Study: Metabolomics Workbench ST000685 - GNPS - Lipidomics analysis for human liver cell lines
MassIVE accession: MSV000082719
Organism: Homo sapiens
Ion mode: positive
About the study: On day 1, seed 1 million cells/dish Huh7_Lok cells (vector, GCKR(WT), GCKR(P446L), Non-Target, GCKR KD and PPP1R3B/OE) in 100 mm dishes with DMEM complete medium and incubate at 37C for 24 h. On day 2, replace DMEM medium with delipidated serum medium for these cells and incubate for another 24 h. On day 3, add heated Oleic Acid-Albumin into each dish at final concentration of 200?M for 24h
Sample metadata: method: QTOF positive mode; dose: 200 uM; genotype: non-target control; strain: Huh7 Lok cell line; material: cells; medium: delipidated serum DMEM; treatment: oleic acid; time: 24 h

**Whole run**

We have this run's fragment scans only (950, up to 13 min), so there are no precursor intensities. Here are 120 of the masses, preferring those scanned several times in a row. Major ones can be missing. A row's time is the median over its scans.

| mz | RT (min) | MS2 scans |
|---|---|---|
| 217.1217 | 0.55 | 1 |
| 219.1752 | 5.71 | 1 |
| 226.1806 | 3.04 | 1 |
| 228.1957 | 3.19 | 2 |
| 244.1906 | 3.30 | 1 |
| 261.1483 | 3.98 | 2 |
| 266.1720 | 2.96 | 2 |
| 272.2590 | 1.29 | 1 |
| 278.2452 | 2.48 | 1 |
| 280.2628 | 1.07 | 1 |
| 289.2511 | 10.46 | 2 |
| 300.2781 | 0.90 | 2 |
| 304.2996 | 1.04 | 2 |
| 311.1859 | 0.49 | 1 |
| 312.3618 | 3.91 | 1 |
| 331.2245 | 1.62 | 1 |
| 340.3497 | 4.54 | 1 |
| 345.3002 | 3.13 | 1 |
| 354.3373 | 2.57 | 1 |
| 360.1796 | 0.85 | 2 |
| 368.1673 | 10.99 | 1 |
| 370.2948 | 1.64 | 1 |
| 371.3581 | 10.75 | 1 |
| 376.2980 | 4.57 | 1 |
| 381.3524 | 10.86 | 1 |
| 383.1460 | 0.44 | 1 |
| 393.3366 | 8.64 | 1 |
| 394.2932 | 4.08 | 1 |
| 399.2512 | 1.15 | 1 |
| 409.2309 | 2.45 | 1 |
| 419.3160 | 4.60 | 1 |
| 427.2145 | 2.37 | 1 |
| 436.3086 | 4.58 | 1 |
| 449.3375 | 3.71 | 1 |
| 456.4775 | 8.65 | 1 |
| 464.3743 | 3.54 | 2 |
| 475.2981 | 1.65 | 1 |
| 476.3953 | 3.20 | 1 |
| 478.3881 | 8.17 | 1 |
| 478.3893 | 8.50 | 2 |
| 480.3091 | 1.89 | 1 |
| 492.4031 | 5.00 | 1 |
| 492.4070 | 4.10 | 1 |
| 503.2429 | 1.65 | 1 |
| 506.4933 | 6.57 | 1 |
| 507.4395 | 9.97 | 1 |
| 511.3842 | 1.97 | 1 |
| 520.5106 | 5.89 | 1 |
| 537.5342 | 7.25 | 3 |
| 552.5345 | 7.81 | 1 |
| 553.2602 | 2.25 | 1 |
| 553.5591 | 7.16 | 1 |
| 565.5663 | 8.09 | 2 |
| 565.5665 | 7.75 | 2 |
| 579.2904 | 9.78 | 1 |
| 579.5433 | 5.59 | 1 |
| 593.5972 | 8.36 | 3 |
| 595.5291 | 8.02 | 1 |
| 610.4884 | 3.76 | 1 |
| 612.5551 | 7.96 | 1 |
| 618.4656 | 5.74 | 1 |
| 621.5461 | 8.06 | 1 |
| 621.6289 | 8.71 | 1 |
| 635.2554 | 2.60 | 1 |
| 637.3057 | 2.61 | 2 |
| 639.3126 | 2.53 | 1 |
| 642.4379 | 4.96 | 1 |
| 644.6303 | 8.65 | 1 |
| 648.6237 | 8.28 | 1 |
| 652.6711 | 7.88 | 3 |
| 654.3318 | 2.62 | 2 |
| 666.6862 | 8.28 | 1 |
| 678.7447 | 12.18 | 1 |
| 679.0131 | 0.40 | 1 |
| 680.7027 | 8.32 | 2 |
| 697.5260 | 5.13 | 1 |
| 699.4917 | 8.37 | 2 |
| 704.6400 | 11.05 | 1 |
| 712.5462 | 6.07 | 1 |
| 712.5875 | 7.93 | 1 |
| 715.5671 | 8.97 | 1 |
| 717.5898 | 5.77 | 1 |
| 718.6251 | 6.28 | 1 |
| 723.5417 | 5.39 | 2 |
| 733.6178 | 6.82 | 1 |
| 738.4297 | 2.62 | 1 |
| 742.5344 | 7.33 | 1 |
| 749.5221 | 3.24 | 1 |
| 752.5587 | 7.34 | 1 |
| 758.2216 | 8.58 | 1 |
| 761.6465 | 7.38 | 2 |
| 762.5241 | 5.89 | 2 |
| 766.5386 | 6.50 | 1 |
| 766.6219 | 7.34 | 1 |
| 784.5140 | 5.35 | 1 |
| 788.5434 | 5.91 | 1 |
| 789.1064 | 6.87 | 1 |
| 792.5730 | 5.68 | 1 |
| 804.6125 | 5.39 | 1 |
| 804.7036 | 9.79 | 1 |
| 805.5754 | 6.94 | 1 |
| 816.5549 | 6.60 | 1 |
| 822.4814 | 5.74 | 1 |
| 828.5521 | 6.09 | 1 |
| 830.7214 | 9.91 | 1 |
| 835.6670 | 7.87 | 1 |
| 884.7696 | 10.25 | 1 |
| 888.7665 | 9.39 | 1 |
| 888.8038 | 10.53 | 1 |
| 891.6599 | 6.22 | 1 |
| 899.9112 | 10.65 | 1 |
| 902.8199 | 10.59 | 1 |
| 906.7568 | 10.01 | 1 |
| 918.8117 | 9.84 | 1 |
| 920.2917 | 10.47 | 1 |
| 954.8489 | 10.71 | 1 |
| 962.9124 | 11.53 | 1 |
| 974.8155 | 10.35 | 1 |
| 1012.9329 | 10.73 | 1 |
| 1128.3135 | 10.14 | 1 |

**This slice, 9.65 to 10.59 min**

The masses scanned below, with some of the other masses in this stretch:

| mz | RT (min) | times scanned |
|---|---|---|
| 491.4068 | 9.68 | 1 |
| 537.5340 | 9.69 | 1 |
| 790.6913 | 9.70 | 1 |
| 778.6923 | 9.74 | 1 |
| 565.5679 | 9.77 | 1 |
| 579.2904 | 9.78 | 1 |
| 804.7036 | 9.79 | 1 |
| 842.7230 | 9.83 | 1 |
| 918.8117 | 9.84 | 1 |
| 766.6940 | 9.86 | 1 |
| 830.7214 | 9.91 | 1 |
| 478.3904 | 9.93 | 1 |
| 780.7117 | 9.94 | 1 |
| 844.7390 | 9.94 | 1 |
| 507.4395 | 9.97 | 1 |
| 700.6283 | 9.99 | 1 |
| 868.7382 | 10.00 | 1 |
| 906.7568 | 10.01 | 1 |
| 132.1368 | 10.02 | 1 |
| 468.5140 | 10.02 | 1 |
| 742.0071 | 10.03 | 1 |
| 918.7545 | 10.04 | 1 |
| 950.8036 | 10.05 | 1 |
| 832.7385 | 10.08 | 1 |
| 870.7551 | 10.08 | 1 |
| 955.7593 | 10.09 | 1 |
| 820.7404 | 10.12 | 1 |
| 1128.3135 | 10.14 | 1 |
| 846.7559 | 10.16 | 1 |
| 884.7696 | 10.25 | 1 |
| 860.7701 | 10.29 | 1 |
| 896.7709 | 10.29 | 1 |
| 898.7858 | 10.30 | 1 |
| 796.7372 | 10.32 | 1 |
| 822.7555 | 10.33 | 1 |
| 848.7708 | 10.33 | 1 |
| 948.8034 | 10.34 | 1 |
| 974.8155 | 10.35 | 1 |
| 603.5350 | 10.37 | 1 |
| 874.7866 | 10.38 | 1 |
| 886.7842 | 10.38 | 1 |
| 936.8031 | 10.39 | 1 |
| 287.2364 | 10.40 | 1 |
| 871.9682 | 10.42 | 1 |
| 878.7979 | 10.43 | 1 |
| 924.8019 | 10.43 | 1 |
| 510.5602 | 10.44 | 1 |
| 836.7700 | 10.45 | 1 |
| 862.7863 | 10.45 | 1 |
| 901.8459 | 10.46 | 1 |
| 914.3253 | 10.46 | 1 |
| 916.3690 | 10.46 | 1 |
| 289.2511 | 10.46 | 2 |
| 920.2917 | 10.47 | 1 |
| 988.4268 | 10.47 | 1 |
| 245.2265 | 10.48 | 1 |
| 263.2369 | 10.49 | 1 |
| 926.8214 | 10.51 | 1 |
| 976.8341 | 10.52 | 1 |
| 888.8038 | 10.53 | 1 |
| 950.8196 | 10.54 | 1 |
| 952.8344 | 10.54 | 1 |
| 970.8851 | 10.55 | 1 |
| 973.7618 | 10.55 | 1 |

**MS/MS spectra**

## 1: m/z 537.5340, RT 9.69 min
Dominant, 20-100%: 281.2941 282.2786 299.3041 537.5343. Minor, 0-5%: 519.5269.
[M+H]+ of C34H68N2O2; a weak lead is N-[2-(hexadecanoylamino)ethyl]hexadecanamide, CCCCCCCCCCCCCCCC(=O)NCCNC(=O)CCCCCCCCCCCCCCC or something close to it. Likely class: Fatty Acyls.
Possible structures for C34H68N2O2 [M+H]+ (probability): N-[2-(hexadecanoylamino)ethyl]hexadecanamide, CCCCCCCCCCCCCCCC(=O)NCCNC(=O)CCCCCCCCCCCCCCC, p=0.42 | 2-hexyl-N-[2-(2-hexyldecanoylamino)ethyl]decanamide, CCCCCCCCC(CCCCCC)C(=O)NCCNC(=O)C(CCCCCC)CCCCCCCC, p=0.04 | something else, p=0.54
Peak formulas, by exact mass: 281.2941 = C18H37N2+ | 282.2786 = C18H36NO+ | 299.3041 = C18H39N2O+ | 537.5343 = precursor

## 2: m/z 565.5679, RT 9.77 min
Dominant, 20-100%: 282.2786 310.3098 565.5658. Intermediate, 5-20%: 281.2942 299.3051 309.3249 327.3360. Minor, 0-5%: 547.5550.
[M+H]+ of C36H72N2O2; a weak lead is N-[2-(hexadecanoylamino)ethyl]octadecanamide, CCCCCCCCCCCCCCCCCC(=O)NCCNC(=O)CCCCCCCCCCCCCCC or something close to it. Likely class: Fatty Acyls.
Possible structures for C36H72N2O2 [M+H]+ (probability): N-[2-(hexadecanoylamino)ethyl]octadecanamide, CCCCCCCCCCCCCCCCCC(=O)NCCNC(=O)CCCCCCCCCCCCCCC, p=0.43 | something else, p=0.57
Peak formulas, by exact mass: 281.2942 = C18H37N2+ | 282.2786 = C18H36NO+ | 299.3051 = C18H39N2O+ | 309.3249 = C20H41N2+ | 310.3098 = C20H40NO+ | 327.3360 = C20H43N2O+ | 547.5550 = C36H71N2O+ loss of H2O | 565.5658 = precursor

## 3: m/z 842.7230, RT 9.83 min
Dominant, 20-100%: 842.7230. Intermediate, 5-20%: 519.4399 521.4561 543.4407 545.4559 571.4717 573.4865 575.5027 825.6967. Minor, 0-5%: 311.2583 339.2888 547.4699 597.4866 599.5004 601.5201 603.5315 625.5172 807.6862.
triacylglycerol; TG 50:5; C53H92O6; [M+NH4]+. Only the total of carbons and double bonds is known.
Peak formulas, by exact mass: 311.2583 = C19H35O3+ | 339.2888 = C21H39O3+ | 519.4399 = C33H59O4+ | 521.4561 = C33H61O4+ | 543.4407 = C35H59O4+ | 545.4559 = C35H61O4+ | 547.4699 = C35H63O4+ | 571.4717 = C37H63O4+ | 573.4865 = C37H65O4+ | 575.5027 = C37H67O4+ | 597.4866 = C39H65O4+ | 599.5004 = C39H67O4+ | 601.5201 = C39H69O4+ | 603.5315 = C39H71O4+ | 625.5172 = C41H69O4+ | 807.6862 = C53H91O5+ loss of H2O + NH3 | 825.6967 = C53H93O6+ loss of NH3 | 842.7230 = precursor

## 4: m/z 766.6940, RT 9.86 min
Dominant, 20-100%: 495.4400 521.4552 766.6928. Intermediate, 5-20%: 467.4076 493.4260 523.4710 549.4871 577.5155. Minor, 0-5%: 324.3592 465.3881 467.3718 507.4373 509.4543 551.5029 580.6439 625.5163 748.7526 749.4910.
triacylglycerol; TG 44:1; C47H88O6; [M+NH4]+.
Peak formulas, by exact mass: 324.3592 = C22H46N+ | 467.3718 = C28H51O5+ | 467.4076 = C29H55O4+ | 493.4260 = C31H57O4+ | 495.4400 = C31H59O4+ | 507.4373 = C32H59O4+ | 509.4543 = C32H61O4+ | 521.4552 = C33H61O4+ | 523.4710 = C33H63O4+ | 549.4871 = C35H65O4+ | 551.5029 = C35H67O4+ | 577.5155 = C37H69O4+ | 766.6928 = precursor

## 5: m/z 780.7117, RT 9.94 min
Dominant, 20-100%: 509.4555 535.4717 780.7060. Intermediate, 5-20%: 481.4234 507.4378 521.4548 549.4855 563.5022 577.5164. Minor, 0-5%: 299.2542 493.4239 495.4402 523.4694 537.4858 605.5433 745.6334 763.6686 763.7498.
[M+NH4]+ of TG 45:1, C48H90O6 (rule-based lipid annotation).
Peak formulas, by exact mass: 481.4234 = C30H57O4+ | 493.4239 = C31H57O4+ | 495.4402 = C31H59O4+ | 507.4378 = C32H59O4+ | 509.4555 = C32H61O4+ | 521.4548 = C33H61O4+ | 523.4694 = C33H63O4+ | 535.4717 = C34H63O4+ | 537.4858 = C34H65O4+ | 549.4855 = C35H65O4+ | 563.5022 = C36H67O4+ | 577.5164 = C37H69O4+ | 780.7060 = precursor

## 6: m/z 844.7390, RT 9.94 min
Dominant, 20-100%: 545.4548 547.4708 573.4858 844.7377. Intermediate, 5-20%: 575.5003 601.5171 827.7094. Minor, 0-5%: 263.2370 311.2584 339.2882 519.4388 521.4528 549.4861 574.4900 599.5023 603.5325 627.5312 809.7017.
Lipid: TG 50:4 (C53H94O6, [M+NH4]+).
Peak formulas, by exact mass: 263.2370 = C18H31O+ | 311.2584 = C19H35O3+ | 339.2882 = C21H39O3+ | 519.4388 = C33H59O4+ | 521.4528 = C33H61O4+ | 545.4548 = C35H61O4+ | 547.4708 = C35H63O4+ | 573.4858 = C37H65O4+ | 575.5003 = C37H67O4+ | 599.5023 = C39H67O4+ | 601.5171 = C39H69O4+ | 603.5325 = C39H71O4+ | 827.7094 = C53H95O6+ loss of NH3 | 844.7377 = precursor

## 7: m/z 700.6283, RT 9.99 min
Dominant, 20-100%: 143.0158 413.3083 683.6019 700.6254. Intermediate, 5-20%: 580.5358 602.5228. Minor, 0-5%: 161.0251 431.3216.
[M+NH4]+ of C42H82O4S; a weak lead is octadecyl 3-(3-octadecoxy-3-oxopropyl)sulfanylpropanoate, CCCCCCCCCCCCCCCCCCOC(=O)CCSCCC(=O)OCCCCCCCCCCCCCCCCCC or something close to it.
Peak formulas, by exact mass: 143.0158 = C6H7O2S+ | 683.6019 = C42H83O4S+ loss of NH3 | 700.6254 = precursor

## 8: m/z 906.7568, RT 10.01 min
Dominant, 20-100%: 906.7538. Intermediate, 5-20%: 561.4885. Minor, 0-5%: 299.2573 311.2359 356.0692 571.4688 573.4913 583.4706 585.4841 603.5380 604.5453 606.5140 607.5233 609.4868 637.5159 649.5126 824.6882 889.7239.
The ion is C58H100NO6+. Likely class: Glycerolipids.
Peak formulas, by exact mass: 299.2573 = C18H35O3+ | 311.2359 = C22H31O+ | 571.4688 = C37H63O4+ | 583.4706 = C38H63O4+ | 585.4841 = C38H65O4+ | 607.5233 = C38H71O5+ | 609.4868 = C40H65O4+ | 637.5159 = C42H69O4+ | 649.5126 = C43H69O4+ | 824.6882 = C56H90NO3+ | 889.7239 = C58H97O6+ loss of NH3 | 906.7538 = precursor

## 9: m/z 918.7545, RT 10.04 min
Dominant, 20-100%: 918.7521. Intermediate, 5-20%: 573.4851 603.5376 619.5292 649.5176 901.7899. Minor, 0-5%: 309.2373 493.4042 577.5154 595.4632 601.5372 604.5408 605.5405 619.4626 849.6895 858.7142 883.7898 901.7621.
The ion is C59H100NO6+. Likely class: Glycerolipids.
Peak formulas, by exact mass: 493.4042 = C34H53O2+ | 573.4851 = C37H65O4+ | 577.5154 = C37H69O4+ | 601.5372 = C36H73O6+ | 619.5292 = C39H71O5+ | 649.5176 = C43H69O4+ | 849.6895 = C55H93O6+ loss of C4H7N | 918.7521 = precursor

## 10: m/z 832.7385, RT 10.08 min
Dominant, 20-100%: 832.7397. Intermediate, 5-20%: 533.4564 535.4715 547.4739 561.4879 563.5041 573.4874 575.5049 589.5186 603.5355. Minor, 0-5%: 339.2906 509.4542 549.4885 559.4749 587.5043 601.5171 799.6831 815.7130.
Lipid: TG 49:3 (C52H94O6, [M+NH4]+).
Peak formulas, by exact mass: 509.4542 = C32H61O4+ | 533.4564 = C34H61O4+ | 535.4715 = C34H63O4+ | 549.4885 = C35H65O4+ | 561.4879 = C36H65O4+ | 563.5041 = C36H67O4+ | 573.4874 = C37H65O4+ | 575.5049 = C37H67O4+ | 587.5043 = C38H67O4+ | 589.5186 = C38H69O4+ | 601.5171 = C39H69O4+ | 603.5355 = C39H71O4+ | 815.7130 = C52H95O6+ loss of NH3 | 832.7397 = precursor

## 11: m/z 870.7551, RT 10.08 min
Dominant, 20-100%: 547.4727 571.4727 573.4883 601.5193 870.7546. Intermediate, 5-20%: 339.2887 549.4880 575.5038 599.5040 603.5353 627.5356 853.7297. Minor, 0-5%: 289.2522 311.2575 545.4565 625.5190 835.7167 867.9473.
The ion is C55H100NO6+. Likely class: Glycerolipids.
Peak formulas, by exact mass: 289.2522 = C20H33O+ | 311.2575 = C19H35O3+ | 339.2887 = C21H39O3+ | 545.4565 = C35H61O4+ | 547.4727 = C35H63O4+ | 571.4727 = C37H63O4+ | 573.4883 = C37H65O4+ | 575.5038 = C37H67O4+ | 599.5040 = C39H67O4+ | 601.5193 = C39H69O4+ | 603.5353 = C39H71O4+ | 625.5190 = C41H69O4+ | 627.5356 = C41H71O4+ | 835.7167 = C55H95O5+ loss of H2O + NH3 | 853.7297 = C55H97O6+ loss of NH3 | 870.7546 = precursor

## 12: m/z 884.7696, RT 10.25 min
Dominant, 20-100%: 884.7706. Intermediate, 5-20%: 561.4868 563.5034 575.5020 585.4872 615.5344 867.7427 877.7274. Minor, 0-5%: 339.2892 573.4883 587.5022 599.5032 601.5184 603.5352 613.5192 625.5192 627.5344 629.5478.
triacylglycerol; TG 53:5; C56H98O6; [M+NH4]+. Only the total of carbons and double bonds is known.
Peak formulas, by exact mass: 339.2892 = C21H39O3+ | 561.4868 = C36H65O4+ | 563.5034 = C36H67O4+ | 573.4883 = C37H65O4+ | 575.5020 = C37H67O4+ | 585.4872 = C38H65O4+ | 587.5022 = C38H67O4+ | 599.5032 = C39H67O4+ | 601.5184 = C39H69O4+ | 603.5352 = C39H71O4+ | 613.5192 = C40H69O4+ | 615.5344 = C40H71O4+ | 625.5192 = C41H69O4+ | 627.5344 = C41H71O4+ | 629.5478 = C41H73O4+ | 867.7427 = C56H99O6+ loss of NH3 | 884.7706 = precursor

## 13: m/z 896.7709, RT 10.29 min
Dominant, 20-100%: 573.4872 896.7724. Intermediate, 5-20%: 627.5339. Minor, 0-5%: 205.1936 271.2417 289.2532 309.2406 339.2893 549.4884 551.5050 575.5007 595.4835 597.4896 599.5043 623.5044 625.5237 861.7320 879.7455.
The ion is C57H102NO6+. Likely class: Glycerolipids.
Peak formulas, by exact mass: 205.1936 = C15H25+ | 271.2417 = C20H31+ | 289.2532 = C20H33O+ | 309.2406 = C19H33O3+ | 339.2893 = C21H39O3+ | 551.5050 = C38H65NO+• | 573.4872 = C37H65O4+ | 575.5007 = C37H67O4+ | 599.5043 = C39H67O4+ | 623.5044 = C41H67O4+ | 627.5339 = C41H71O4+ | 861.7320 = C57H97O5+ loss of H2O + NH3 | 879.7455 = C57H99O6+ loss of NH3 | 896.7724 = precursor

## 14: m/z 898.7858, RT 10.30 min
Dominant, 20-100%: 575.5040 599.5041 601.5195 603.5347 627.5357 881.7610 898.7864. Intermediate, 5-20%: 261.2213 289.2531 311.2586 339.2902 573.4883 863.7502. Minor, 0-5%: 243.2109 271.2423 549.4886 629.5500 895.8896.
The ion is C57H104NO6+. Likely class: Glycerolipids.
Peak formulas, by exact mass: 243.2109 = C18H27+ | 261.2213 = C18H29O+ | 271.2423 = C20H31+ | 289.2531 = C20H33O+ | 311.2586 = C19H35O3+ | 573.4883 = C37H65O4+ | 575.5040 = C37H67O4+ | 599.5041 = C39H67O4+ | 601.5195 = C39H69O4+ | 603.5347 = C39H71O4+ | 627.5357 = C41H71O4+ | 629.5500 = C41H73O4+ | 863.7502 = C57H99O5+ loss of H2O + NH3 | 881.7610 = C57H101O6+ loss of NH3 | 898.7864 = precursor

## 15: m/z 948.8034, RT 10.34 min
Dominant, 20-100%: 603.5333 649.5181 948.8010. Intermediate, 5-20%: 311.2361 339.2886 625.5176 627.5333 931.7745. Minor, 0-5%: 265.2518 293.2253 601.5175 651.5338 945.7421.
[M+NH4]+ of TG 58:8, C61H102O6 (rule-based lipid annotation).
Peak formulas, by exact mass: 293.2253 = C22H29+ | 311.2361 = C22H31O+ | 339.2886 = C21H39O3+ | 601.5175 = C39H69O4+ | 603.5333 = C39H71O4+ | 625.5176 = C41H69O4+ | 627.5333 = C41H71O4+ | 649.5181 = C43H69O4+ | 931.7745 = C61H103O6+ loss of NH3 | 948.8010 = precursor

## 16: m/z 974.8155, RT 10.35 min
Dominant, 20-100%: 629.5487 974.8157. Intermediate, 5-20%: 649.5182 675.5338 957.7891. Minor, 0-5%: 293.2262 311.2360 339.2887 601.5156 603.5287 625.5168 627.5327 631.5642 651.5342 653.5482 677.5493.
Lipid: TG 60:9 (C63H104O6, [M+NH4]+).
Peak formulas, by exact mass: 311.2360 = C22H31O+ | 339.2887 = C21H39O3+ | 601.5156 = C39H69O4+ | 603.5287 = C39H71O4+ | 627.5327 = C41H71O4+ | 629.5487 = C41H73O4+ | 649.5182 = C43H69O4+ | 651.5342 = C43H71O4+ | 653.5482 = C43H73O4+ | 675.5338 = C45H71O4+ | 957.7891 = C63H105O6+ loss of NH3 | 974.8157 = precursor

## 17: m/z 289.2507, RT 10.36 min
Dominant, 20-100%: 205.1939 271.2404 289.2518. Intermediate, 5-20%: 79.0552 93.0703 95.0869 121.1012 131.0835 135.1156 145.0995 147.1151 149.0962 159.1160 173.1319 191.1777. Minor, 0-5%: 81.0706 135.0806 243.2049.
The ion is C20H33O+. Likely class: Fatty Acyls.
Peak formulas, by exact mass: 81.0706 = C6H9+ | 93.0703 = C7H9+ | 121.1012 = C9H13+ | 135.0806 = C9H11O+ | 135.1156 = C10H15+ | 145.0995 = C11H13+ | 149.0962 = C10H13O+ | 159.1160 = C12H15+ | 173.1319 = C13H17+ | 191.1777 = C14H23+ loss of C6H10O | 205.1939 = C15H25+ loss of C5H8O | 271.2404 = C20H31+ loss of H2O | 289.2518 = precursor

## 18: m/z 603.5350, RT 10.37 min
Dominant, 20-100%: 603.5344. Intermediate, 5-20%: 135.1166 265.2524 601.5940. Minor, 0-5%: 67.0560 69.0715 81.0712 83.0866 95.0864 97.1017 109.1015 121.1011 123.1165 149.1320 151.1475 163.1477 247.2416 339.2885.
Ion C39H71O4+, likely [M+H-H2O]+ of C39H72O5; structure open. Likely class: Glycerolipids.
Peak formulas, by exact mass: 97.1017 = C7H13+ | 109.1015 = C8H13+ | 121.1011 = C9H13+ | 123.1165 = C9H15+ | 135.1166 = C10H15+ | 149.1320 = C11H17+ | 151.1475 = C11H19+ | 163.1477 = C12H19+ | 247.2416 = C18H31+ | 265.2524 = C18H33O+ | 339.2885 = C21H39O3+ | 603.5344 = precursor

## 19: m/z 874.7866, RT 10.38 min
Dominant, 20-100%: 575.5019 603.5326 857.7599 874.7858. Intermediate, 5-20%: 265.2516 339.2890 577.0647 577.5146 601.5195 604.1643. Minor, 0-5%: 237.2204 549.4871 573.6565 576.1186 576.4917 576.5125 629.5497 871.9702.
Level 3: TG 52:3 | C55H100O6 | [M+NH4]+.
Peak formulas, by exact mass: 265.2516 = C18H33O+ | 339.2890 = C21H39O3+ | 549.4871 = C35H65O4+ | 575.5019 = C37H67O4+ | 577.5146 = C37H69O4+ | 601.5195 = C39H69O4+ | 603.5326 = C39H71O4+ | 857.7599 = C55H101O6+ loss of NH3 | 874.7858 = precursor

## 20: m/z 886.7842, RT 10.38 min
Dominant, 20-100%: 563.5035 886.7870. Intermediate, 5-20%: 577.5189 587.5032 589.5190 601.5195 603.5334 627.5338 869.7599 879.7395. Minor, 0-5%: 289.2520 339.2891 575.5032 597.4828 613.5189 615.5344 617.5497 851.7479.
Level 3: TG 53:4 | C56H100O6 | [M+NH4]+.
Peak formulas, by exact mass: 289.2520 = C20H33O+ | 339.2891 = C21H39O3+ | 563.5035 = C36H67O4+ | 575.5032 = C37H67O4+ | 577.5189 = C37H69O4+ | 587.5032 = C38H67O4+ | 589.5190 = C38H69O4+ | 601.5195 = C39H69O4+ | 603.5334 = C39H71O4+ | 613.5189 = C40H69O4+ | 615.5344 = C40H71O4+ | 617.5497 = C40H73O4+ | 627.5338 = C41H71O4+ | 851.7479 = C56H99O5+ loss of H2O + NH3 | 869.7599 = C56H101O6+ loss of NH3 | 886.7870 = precursor

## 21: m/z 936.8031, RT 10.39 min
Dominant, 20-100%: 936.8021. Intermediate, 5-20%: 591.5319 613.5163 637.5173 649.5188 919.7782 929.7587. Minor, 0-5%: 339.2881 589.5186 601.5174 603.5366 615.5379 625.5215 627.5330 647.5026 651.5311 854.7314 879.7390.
triacylglycerol; TG 57:7; C60H102O6; [M+NH4]+.
Peak formulas, by exact mass: 339.2881 = C21H39O3+ | 589.5186 = C38H69O4+ | 591.5319 = C38H71O4+ | 601.5174 = C39H69O4+ | 613.5163 = C40H69O4+ | 627.5330 = C41H71O4+ | 637.5173 = C42H69O4+ | 649.5188 = C43H69O4+ | 651.5311 = C43H71O4+ | 854.7314 = C58H96NO3+ | 879.7390 = C57H99O6+ loss of C3H7N | 936.8021 = precursor

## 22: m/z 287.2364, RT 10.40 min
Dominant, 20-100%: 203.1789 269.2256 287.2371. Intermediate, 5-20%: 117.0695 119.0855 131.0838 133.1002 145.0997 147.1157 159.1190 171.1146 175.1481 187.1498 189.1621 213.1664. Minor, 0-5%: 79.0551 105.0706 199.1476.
The ion is C20H31O+.
Peak formulas, by exact mass: 117.0695 = C9H9+ | 119.0855 = C9H11+ | 133.1002 = C10H13+ | 145.0997 = C11H13+ | 147.1157 = C11H15+ | 175.1481 = C13H19+ | 189.1621 = C14H21+ loss of C6H10O | 199.1476 = C15H19+ loss of C5H12O | 203.1789 = C15H23+ loss of C5H8O | 269.2256 = C20H29+ loss of H2O | 287.2371 = precursor

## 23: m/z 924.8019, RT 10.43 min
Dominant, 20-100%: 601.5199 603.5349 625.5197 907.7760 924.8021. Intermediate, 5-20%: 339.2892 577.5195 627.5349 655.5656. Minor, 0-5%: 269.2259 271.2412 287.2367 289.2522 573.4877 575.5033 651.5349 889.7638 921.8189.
The ion is C59H106NO6+.
Peak formulas, by exact mass: 269.2259 = C20H29+ | 271.2412 = C20H31+ | 287.2367 = C20H31O+ | 289.2522 = C20H33O+ | 339.2892 = C21H39O3+ | 573.4877 = C37H65O4+ | 575.5033 = C37H67O4+ | 601.5199 = C39H69O4+ | 625.5197 = C41H69O4+ | 627.5349 = C41H71O4+ | 651.5349 = C43H71O4+ | 655.5656 = C43H75O4+ | 889.7638 = C59H101O5+ loss of H2O + NH3 | 907.7760 = C59H103O6+ loss of NH3 | 924.8021 = precursor

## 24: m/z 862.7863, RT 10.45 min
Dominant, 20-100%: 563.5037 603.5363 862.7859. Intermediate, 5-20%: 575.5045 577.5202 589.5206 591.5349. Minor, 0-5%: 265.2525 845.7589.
Lipid: TG 51:2 (C54H100O6, [M+NH4]+). Only the total of carbons and double bonds is known.
Peak formulas, by exact mass: 563.5037 = C36H67O4+ | 575.5045 = C37H67O4+ | 577.5202 = C37H69O4+ | 589.5206 = C38H69O4+ | 591.5349 = C38H71O4+ | 603.5363 = C39H71O4+ | 845.7589 = C54H101O6+ loss of NH3 | 862.7859 = precursor

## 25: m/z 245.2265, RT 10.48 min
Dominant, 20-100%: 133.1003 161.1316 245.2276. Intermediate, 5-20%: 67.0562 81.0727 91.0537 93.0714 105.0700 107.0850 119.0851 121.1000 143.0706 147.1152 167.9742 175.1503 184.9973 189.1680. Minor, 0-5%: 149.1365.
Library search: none. Tentative formulas, best first: C18H29+ 0.76. Assuming C18H29+: fragments: 161.1316 C12H17+, 147.1152 C11H15+, 133.1003 C10H13+, 121.1000 C9H13+, 119.0851 C9H11+, 107.0850 C8H11+, 105.0700 C8H9+, 91.0537 C7H7+.

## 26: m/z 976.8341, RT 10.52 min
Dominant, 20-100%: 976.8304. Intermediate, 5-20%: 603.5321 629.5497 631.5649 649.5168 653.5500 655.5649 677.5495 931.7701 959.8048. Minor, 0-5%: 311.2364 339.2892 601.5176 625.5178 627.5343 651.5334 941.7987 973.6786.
[M+NH4]+ of TG 60:8, C63H106O6 (rule-based lipid annotation).
Peak formulas, by exact mass: 311.2364 = C22H31O+ | 339.2892 = C21H39O3+ | 601.5176 = C39H69O4+ | 603.5321 = C39H71O4+ | 625.5178 = C41H69O4+ | 627.5343 = C41H71O4+ | 629.5497 = C41H73O4+ | 631.5649 = C41H75O4+ | 649.5168 = C43H69O4+ | 651.5334 = C43H71O4+ | 653.5500 = C43H73O4+ | 655.5649 = C43H75O4+ | 677.5495 = C45H73O4+ | 931.7701 = C61H103O6+ loss of C2H7N | 959.8048 = C63H107O6+ loss of NH3 | 976.8304 = precursor

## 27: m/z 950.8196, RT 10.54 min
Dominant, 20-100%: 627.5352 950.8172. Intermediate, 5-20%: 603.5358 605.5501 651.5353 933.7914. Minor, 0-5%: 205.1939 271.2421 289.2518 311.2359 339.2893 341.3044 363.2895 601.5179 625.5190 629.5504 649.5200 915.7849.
The ion is C61H108NO6+.
Peak formulas, by exact mass: 271.2421 = C20H31+ | 289.2518 = C20H33O+ | 311.2359 = C22H31O+ | 339.2893 = C21H39O3+ | 341.3044 = C21H41O3+ | 605.5501 = C39H73O4+ | 627.5352 = C41H71O4+ | 649.5200 = C43H69O4+ | 651.5353 = C43H71O4+ | 933.7914 = C61H105O6+ loss of NH3 | 950.8172 = precursor

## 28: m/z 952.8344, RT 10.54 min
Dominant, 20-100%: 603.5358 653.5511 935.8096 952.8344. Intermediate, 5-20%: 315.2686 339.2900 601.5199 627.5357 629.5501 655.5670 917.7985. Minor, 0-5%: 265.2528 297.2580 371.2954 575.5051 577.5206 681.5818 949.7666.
The ion is C61H110NO6+. Likely class: Glycerolipids. This scan alone may not settle the call.
Peak formulas, by exact mass: 265.2528 = C18H33O+ | 297.2580 = C22H33+ | 315.2686 = C22H35O+ | 601.5199 = C39H69O4+ | 627.5357 = C41H71O4+ | 629.5501 = C41H73O4+ | 653.5511 = C43H73O4+ | 655.5670 = C43H75O4+ | 952.8344 = precursor

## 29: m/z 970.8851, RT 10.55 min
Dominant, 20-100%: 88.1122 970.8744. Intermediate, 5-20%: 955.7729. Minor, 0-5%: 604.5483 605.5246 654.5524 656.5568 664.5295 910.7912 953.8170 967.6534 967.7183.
Tentative composition C62H116NO6+.
Peak formulas, by exact mass: 604.5483 = C35H74NO6+ | 656.5568 = C42H74NO4+ | 970.8744 = precursor

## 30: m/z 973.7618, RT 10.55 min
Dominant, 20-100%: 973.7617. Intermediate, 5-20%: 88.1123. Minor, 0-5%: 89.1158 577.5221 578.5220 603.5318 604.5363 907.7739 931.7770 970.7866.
Tentative composition C61H106KO6+. Another ion of the same compound would help confirm this.

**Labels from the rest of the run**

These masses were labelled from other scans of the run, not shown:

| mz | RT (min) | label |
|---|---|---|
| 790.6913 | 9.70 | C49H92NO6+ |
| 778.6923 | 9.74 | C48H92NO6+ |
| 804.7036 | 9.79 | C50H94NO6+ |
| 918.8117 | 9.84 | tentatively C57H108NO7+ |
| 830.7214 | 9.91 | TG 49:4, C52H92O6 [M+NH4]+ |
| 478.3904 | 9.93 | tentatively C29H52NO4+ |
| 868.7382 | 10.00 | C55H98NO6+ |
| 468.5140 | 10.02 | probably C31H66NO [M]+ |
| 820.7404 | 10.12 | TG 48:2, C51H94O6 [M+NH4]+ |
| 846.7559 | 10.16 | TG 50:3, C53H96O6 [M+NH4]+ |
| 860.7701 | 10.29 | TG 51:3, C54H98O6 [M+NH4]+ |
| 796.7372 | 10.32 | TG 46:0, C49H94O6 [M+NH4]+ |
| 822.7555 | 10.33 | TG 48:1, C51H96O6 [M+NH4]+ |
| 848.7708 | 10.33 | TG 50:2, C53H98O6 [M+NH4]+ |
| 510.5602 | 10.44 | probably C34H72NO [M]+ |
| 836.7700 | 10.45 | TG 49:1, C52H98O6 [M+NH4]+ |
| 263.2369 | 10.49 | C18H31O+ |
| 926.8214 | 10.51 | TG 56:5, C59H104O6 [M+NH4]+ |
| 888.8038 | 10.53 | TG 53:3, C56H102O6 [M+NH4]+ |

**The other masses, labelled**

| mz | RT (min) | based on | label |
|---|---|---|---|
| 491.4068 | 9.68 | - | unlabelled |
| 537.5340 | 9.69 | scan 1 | tentatively N-[2-(hexadecanoylamino)ethyl]hexadecanamide or an isomer, C34H68N2O2 [M+H]+, usually a lab contaminant |
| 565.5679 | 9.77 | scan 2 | tentatively N-[2-(hexadecanoylamino)ethyl]octadecanamide or an isomer, C36H72N2O2 [M+H]+, usually a lab contaminant |
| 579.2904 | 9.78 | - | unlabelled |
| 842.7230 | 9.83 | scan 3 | TG 50:5, C53H92O6 [M+NH4]+ |
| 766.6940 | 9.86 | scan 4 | TG 44:1, C47H88O6 [M+NH4]+ |
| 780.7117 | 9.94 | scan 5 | TG 45:1, C48H90O6 [M+NH4]+ |
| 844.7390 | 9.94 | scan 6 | TG 50:4, C53H94O6 [M+NH4]+ |
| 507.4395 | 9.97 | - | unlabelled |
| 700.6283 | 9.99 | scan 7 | tentatively octadecyl 3-(3-octadecoxy-3-oxopropyl)sulfanylpropanoate or an isomer, C42H82O4S [M+NH4]+, usually a lab contaminant |
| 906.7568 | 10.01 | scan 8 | C58H100NO6+ |
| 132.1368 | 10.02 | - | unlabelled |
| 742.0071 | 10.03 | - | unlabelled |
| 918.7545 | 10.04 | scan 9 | C59H100NO6+ |
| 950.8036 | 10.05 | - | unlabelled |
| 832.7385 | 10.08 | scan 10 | TG 49:3, C52H94O6 [M+NH4]+ |
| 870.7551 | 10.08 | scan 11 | C55H100NO6+ |
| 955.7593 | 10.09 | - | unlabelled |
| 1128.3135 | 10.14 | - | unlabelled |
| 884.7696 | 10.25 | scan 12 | TG 53:5, C56H98O6 [M+NH4]+ |
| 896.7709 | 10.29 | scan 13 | C57H102NO6+ |
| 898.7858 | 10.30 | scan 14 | C57H104NO6+ |
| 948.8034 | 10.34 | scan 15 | TG 58:8, C61H102O6 [M+NH4]+ |
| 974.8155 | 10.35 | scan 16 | TG 60:9, C63H104O6 [M+NH4]+ |
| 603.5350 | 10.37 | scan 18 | probably C39H72O5 [M+H-H2O]+ |
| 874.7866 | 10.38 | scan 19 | TG 52:3, C55H100O6 [M+NH4]+ |
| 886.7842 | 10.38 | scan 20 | TG 53:4, C56H100O6 [M+NH4]+ |
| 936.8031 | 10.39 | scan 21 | TG 57:7, C60H102O6 [M+NH4]+ |
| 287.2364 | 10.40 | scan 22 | C20H31O+ |
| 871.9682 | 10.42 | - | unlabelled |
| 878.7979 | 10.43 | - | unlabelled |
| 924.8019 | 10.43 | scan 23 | C59H106NO6+ |
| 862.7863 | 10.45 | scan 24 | TG 51:2, C54H100O6 [M+NH4]+ |
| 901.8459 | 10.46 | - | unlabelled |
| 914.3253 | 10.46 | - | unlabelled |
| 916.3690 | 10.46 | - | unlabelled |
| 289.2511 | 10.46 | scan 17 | C20H33O+ |
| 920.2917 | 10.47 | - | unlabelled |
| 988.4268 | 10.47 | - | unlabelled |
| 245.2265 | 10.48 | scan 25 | unlabelled |
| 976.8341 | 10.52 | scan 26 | TG 60:8, C63H106O6 [M+NH4]+ |
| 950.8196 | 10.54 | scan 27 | C61H108NO6+ |
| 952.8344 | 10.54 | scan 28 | probably C61H110NO6+ |
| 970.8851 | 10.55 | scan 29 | tentatively C62H116NO6+ |
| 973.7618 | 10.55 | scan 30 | tentatively C61H106KO6+ |